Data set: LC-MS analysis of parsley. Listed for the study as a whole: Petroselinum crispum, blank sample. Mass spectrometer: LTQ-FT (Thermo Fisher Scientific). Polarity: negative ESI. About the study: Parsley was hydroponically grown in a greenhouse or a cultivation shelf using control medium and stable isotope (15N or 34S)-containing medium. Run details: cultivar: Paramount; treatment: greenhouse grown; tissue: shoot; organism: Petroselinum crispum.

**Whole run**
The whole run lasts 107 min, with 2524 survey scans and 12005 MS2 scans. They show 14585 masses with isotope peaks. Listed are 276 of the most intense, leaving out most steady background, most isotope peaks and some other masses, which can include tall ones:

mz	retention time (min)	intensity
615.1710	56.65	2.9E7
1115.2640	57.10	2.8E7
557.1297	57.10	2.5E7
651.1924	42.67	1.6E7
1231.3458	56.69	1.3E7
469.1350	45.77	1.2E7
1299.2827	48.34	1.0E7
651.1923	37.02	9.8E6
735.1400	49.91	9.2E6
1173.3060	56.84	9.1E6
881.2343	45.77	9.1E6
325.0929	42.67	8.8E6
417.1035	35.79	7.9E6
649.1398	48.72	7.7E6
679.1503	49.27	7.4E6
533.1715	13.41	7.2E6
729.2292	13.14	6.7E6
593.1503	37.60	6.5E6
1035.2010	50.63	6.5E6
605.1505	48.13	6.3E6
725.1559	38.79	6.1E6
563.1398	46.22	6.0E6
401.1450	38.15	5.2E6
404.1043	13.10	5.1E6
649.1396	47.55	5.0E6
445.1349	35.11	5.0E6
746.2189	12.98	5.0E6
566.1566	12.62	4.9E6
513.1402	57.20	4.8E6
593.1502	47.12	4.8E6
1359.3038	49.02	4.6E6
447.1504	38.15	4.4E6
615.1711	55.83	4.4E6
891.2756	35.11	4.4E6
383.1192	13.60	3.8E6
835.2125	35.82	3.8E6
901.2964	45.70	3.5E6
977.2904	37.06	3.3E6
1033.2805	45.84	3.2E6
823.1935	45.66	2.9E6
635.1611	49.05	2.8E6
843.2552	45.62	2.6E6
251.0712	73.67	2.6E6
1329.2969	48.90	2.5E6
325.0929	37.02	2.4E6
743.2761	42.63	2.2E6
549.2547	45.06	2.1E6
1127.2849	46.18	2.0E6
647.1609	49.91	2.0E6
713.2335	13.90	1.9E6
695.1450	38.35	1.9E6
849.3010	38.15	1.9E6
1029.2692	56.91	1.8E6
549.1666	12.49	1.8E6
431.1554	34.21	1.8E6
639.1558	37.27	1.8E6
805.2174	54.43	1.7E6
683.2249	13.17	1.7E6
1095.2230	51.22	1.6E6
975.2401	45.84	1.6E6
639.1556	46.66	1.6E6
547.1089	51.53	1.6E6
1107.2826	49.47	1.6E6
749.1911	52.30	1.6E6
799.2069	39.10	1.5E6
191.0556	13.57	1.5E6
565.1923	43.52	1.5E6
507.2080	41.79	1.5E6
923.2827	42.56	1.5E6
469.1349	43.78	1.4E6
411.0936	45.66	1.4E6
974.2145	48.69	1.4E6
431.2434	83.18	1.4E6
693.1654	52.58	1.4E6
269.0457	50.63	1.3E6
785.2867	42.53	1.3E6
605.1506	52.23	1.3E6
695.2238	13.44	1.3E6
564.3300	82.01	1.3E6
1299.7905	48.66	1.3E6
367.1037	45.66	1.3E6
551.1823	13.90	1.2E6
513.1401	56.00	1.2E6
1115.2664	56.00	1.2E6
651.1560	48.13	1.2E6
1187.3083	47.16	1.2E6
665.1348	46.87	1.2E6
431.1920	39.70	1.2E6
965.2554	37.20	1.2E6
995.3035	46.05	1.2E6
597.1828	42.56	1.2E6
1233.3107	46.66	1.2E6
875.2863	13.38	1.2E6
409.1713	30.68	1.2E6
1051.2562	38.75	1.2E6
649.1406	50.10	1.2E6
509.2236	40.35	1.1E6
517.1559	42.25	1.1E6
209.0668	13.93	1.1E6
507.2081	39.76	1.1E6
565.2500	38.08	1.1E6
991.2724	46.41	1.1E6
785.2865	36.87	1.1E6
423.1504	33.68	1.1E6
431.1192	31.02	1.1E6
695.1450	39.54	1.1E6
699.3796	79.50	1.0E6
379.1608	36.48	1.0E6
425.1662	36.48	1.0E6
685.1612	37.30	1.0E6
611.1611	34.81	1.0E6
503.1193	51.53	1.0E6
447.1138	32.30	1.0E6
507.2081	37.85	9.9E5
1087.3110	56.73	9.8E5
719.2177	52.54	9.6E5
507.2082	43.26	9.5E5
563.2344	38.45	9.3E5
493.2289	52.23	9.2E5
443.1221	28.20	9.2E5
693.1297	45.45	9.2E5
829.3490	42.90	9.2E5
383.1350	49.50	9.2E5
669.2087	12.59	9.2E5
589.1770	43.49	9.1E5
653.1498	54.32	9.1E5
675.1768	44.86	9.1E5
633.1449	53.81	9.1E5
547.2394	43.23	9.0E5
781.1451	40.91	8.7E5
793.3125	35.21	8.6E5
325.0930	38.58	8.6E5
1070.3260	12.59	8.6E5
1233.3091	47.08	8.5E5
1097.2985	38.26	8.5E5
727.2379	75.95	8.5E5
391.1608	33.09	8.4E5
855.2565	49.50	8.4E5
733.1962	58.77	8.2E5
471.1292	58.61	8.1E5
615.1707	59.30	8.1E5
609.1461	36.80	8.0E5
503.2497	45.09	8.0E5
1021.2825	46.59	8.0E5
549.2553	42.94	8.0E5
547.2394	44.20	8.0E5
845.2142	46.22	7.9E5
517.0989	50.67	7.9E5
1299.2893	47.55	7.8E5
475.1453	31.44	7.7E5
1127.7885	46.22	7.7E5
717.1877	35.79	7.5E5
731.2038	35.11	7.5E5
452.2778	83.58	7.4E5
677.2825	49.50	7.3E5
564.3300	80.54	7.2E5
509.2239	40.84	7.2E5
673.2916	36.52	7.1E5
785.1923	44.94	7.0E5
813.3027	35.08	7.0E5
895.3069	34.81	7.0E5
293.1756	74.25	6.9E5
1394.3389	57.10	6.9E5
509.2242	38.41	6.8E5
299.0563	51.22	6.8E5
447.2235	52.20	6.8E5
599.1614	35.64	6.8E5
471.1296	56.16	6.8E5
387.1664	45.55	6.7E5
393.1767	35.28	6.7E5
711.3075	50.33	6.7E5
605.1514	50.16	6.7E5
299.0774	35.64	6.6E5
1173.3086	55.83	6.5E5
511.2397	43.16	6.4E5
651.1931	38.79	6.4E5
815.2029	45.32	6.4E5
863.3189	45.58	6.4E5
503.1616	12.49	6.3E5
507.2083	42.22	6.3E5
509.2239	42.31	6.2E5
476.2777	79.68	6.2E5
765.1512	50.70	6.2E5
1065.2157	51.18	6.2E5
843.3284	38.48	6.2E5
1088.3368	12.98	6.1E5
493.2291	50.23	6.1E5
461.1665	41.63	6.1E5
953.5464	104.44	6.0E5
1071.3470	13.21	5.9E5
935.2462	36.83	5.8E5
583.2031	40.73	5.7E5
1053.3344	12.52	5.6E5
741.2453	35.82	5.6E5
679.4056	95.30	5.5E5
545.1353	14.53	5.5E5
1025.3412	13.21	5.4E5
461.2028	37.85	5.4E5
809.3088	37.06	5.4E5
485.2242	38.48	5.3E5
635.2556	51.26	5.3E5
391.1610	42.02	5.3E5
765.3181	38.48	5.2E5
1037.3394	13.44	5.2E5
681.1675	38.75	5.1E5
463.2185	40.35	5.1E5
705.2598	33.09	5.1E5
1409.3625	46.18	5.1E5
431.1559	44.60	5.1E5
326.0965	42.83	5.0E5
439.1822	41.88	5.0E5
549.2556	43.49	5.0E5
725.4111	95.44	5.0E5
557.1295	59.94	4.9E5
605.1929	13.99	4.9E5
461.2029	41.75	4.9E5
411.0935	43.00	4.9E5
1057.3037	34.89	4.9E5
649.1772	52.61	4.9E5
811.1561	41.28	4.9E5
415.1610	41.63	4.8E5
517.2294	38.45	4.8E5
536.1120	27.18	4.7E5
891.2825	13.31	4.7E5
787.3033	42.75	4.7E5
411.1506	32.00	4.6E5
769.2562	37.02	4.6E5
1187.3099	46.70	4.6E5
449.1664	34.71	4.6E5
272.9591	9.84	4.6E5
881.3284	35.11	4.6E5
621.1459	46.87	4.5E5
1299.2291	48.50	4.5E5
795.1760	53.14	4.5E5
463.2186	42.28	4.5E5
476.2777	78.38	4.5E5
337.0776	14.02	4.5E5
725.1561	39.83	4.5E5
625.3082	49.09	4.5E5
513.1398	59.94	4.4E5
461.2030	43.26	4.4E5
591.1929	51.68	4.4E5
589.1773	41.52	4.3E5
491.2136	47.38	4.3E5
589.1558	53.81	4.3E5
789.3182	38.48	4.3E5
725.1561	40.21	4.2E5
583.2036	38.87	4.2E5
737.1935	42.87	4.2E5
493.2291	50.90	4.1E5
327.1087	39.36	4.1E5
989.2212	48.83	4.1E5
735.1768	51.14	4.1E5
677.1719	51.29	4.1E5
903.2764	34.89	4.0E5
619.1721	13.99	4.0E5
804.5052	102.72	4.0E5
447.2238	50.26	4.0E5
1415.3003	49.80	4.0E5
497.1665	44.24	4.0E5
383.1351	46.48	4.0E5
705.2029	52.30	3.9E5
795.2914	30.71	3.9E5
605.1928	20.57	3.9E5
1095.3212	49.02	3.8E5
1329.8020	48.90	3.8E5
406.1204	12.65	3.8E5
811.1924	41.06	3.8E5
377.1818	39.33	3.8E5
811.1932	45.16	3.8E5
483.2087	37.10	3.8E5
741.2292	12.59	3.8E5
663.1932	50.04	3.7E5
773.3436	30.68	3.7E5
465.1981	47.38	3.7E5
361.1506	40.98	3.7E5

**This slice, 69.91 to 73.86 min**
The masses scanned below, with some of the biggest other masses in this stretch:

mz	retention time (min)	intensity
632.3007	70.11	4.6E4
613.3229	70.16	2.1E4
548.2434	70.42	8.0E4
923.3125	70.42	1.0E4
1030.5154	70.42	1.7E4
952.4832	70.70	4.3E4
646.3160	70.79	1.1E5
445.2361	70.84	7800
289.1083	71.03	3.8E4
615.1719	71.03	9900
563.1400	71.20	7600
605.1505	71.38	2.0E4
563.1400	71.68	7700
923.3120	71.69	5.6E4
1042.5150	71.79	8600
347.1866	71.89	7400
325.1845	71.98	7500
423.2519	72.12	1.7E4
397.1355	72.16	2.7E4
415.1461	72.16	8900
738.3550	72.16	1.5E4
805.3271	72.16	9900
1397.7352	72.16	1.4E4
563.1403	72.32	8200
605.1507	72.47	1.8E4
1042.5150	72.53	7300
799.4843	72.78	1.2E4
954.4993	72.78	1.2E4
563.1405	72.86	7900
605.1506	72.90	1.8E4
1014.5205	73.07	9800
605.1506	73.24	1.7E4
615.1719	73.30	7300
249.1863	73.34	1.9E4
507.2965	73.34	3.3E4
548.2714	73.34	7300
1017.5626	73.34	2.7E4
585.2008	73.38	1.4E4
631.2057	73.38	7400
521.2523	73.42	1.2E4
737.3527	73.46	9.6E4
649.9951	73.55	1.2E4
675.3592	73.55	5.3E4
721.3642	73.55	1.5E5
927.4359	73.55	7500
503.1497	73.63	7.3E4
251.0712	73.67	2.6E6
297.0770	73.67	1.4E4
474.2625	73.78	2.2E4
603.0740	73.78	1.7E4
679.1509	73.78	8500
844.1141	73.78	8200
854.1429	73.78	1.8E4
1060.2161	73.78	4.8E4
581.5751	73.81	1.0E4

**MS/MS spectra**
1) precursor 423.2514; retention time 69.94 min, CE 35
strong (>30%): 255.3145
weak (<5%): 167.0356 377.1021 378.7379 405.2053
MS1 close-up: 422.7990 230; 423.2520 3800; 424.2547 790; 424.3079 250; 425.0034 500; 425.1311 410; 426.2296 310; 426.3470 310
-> Tentative composition C20H40O7P-. Much of the strong signal is not assigned to this ion.

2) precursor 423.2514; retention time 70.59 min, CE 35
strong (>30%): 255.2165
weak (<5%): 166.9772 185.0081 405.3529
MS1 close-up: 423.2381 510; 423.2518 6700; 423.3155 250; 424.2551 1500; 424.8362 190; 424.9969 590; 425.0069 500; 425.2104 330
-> Tentative composition C20H40O7P-. A better scan would help confirm this.

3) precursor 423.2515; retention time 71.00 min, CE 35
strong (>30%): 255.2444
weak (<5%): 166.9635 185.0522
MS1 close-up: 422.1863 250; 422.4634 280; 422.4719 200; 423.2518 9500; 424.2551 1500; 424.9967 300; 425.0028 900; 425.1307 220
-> Tentative composition C20H40O7P-.

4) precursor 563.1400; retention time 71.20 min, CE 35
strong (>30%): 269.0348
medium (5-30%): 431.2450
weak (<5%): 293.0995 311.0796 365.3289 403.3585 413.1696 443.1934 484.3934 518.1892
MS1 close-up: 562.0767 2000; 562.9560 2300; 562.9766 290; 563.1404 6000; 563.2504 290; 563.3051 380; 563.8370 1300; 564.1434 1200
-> Tentative composition C26H27O14-. A better scan would help confirm this. Much of the strong signal is not assigned to this ion.

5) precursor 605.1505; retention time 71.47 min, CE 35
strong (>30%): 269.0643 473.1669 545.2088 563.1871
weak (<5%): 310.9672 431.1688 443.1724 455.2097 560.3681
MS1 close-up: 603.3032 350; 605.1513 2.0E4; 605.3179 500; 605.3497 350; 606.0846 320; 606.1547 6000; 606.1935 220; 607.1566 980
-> Tentative composition C28H29O15-. A better scan would help confirm this. Much of the strong signal is not assigned to this ion.

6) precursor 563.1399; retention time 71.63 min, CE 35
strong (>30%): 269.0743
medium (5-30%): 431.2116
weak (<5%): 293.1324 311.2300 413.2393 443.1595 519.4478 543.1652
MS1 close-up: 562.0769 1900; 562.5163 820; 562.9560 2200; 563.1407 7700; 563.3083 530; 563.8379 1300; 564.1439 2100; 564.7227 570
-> Ion formula C26H27O14-; adduct and structure open. A better scan would help confirm this. Much of the strong signal is not assigned to this ion.

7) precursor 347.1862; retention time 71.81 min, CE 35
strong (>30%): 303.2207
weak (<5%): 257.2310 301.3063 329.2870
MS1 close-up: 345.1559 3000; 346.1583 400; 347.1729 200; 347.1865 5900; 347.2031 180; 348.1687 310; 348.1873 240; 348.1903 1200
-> Ion formula C20H27O5-; adduct and structure open. A better scan would help confirm this. Much of the strong signal is not assigned to this ion.

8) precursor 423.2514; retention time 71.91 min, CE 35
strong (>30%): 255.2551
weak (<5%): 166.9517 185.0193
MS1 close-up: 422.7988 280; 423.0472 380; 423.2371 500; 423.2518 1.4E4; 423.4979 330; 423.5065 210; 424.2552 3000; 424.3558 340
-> Tentative composition C20H40O7P-. A better scan would help confirm this.

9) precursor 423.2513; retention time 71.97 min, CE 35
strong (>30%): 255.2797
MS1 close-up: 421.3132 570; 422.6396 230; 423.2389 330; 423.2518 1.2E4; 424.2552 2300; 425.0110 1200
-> Tentative composition C20H40O7P-. A better scan would help confirm this.

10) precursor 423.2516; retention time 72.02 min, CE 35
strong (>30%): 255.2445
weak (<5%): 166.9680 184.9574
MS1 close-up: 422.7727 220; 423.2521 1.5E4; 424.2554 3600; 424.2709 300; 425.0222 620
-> Tentative composition C20H40O7P-. A better scan would help confirm this.

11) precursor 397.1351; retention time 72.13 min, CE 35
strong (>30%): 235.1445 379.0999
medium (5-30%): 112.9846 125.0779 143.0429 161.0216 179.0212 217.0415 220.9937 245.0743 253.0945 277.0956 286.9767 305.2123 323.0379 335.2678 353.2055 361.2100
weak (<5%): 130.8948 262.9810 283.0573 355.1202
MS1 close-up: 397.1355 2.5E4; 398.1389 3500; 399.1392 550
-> Tentative composition C15H25O12-. A better scan would help confirm this. Much of the strong signal is not assigned to this ion.

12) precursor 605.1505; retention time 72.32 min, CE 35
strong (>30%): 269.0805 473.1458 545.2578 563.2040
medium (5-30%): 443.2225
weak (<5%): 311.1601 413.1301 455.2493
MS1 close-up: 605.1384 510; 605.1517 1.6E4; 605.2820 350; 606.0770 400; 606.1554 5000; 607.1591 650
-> Tentative composition C28H29O15-.

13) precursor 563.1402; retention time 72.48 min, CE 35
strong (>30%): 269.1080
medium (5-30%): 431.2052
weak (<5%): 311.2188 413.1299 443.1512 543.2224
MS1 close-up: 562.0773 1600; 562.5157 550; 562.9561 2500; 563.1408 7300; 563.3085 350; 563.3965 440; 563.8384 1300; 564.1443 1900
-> Tentative composition C26H27O14-. A better scan would help confirm this. Much of the strong signal is not assigned to this ion.

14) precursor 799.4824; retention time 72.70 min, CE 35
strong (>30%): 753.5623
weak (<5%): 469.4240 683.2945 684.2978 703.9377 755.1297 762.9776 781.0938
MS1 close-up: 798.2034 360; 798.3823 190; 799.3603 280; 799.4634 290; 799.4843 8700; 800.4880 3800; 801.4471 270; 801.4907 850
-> Tentative composition C42H71O14-. A better scan would help confirm this. Much of the strong signal is not assigned to this ion.

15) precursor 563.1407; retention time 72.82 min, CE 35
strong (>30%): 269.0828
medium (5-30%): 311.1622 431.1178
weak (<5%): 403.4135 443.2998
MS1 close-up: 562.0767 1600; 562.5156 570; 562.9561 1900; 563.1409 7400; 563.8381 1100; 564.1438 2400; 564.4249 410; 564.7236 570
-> Peaks explained: 431.1178 C18H23O12-, 269.0828 C16H13O4-. Ion formula C26H27O14-; adduct and structure open.
Chance of each structure for C25H26O12 [M+HCOO]-:
6'-Malonyl-3-Glu Medicarpin (NMR), COc1ccc2c(c1)OC1c3ccc(OC4OC(COC(=O)CC(=O)O)C(O)C(O)C4O)cc3OCC21, p=33%
none of these, p=67%

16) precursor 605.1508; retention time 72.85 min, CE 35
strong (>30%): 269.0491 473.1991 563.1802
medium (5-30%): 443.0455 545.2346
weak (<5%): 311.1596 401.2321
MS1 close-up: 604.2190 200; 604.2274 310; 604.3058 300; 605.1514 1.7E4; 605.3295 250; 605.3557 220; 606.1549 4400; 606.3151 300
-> Tentative composition C28H29O15-. Much of the strong signal is not assigned to this ion.

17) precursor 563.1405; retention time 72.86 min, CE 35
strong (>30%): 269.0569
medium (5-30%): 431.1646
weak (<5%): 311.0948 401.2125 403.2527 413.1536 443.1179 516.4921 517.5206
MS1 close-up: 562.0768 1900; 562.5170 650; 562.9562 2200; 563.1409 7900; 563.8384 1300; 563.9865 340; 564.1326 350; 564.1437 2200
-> Ion formula C26H27O14-; adduct and structure open. A better scan would help confirm this. Much of the strong signal is not assigned to this ion.

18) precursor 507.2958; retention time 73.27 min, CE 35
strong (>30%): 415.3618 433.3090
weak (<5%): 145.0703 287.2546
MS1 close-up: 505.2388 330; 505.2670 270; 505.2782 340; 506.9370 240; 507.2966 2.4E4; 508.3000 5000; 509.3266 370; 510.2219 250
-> Tentative composition C28H43O8-. A better scan would help confirm this. Much of the strong signal is not assigned to this ion.

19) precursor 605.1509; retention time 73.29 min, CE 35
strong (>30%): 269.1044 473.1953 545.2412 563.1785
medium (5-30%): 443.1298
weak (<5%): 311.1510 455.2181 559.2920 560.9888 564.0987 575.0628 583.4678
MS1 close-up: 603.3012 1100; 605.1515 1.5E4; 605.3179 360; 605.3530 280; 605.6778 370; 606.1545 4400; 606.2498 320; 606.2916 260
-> Tentative composition C28H29O15-. A better scan would help confirm this. Much of the strong signal is not assigned to this ion.

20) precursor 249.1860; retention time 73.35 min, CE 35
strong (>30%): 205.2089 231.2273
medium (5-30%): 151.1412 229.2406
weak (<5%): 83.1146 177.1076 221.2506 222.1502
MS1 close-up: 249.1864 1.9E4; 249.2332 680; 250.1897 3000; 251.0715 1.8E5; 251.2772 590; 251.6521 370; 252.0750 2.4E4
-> Tentative composition C16H25O2-. A better scan would help confirm this. Much of the strong signal is not assigned to this ion.

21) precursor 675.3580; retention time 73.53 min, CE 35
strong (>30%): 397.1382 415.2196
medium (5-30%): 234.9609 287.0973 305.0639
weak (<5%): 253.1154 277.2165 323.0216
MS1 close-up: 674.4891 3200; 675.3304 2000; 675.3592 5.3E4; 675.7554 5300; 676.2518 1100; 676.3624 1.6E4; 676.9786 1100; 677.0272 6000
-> Candidate ion formulas, none certain: C27H56N4O13P-, score 0.26.

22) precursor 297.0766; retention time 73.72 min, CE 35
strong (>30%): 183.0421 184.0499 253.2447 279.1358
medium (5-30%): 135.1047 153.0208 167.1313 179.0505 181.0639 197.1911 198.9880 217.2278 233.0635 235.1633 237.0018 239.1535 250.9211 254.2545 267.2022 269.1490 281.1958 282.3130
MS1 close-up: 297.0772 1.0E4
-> Tentative composition C17H13O5-. Much of the strong signal is not assigned to this ion.

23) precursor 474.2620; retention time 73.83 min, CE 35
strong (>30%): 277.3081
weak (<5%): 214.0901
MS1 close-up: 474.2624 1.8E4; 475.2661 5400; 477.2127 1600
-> Tentative composition C23H41NO7P-. A better scan would help confirm this. Much of the strong signal is not assigned to this ion.

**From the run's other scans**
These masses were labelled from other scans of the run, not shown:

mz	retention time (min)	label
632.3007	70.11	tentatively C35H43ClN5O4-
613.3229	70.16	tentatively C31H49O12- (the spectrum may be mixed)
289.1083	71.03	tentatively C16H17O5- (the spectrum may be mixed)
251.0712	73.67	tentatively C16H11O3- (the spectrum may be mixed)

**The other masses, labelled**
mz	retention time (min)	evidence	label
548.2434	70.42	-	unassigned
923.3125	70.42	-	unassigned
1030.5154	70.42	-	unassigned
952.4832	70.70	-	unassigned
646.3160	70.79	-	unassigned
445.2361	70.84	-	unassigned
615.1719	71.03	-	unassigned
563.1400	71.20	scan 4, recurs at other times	tentatively C26H27O14- (the spectrum may be mixed) (perhaps background, or a peak's tail)
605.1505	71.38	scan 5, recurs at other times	tentatively C28H29O15- (the spectrum may be mixed) (perhaps background, or a peak's tail)
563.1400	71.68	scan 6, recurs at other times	probably C26H27O14- (the spectrum may be mixed) (perhaps background, or a peak's tail)
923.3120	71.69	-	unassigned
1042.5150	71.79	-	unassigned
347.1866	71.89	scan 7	probably C20H27O5- (the spectrum may be mixed)
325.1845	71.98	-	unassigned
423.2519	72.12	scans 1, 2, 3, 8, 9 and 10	tentatively C20H40O7P- (the spectrum may be mixed)
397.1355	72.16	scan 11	tentatively C15H25O12- (the spectrum may be mixed)
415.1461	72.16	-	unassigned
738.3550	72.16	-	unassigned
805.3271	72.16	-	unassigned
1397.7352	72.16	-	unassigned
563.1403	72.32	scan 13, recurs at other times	tentatively C26H27O14- (the spectrum may be mixed) (perhaps background, or a peak's tail)
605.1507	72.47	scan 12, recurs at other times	tentatively C28H29O15- (perhaps background, or a peak's tail)
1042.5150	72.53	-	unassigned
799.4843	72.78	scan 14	tentatively C42H71O14- (the spectrum may be mixed)
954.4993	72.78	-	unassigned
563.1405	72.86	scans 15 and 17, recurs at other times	C26H27O14- (perhaps background, or a peak's tail)
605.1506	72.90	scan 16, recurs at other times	tentatively C28H29O15- (the spectrum may be mixed) (perhaps background, or a peak's tail)
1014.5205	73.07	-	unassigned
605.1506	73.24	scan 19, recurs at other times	tentatively C28H29O15- (the spectrum may be mixed) (perhaps background, or a peak's tail)
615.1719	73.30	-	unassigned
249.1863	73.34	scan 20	tentatively C16H25O2- (the spectrum may be mixed)
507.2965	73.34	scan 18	tentatively C28H43O8- (the spectrum may be mixed)
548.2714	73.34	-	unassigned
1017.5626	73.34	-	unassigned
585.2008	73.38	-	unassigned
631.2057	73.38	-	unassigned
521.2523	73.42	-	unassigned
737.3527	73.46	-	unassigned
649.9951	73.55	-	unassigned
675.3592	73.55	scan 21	unassigned
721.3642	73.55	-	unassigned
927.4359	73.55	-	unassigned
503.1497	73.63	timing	probably [2M-H]- of the molecule that gives 251.0712 (tentatively C16H12O3)
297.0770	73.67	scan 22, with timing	probably [M+HCOO]- of the molecule that gives 251.0712 (tentatively C16H12O3)
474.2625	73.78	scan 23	tentatively C23H41NO7P- (the spectrum may be mixed)
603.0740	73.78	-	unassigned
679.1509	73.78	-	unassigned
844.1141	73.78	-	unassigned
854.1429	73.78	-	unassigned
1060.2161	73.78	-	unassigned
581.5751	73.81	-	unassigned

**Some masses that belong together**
- At 73.67 min, 3 masses probably come from one molecule, C16H12O3: 251.0712 [M-H]-, 297.0770 [M+HCOO]- and 503.1497 [2M-H]-.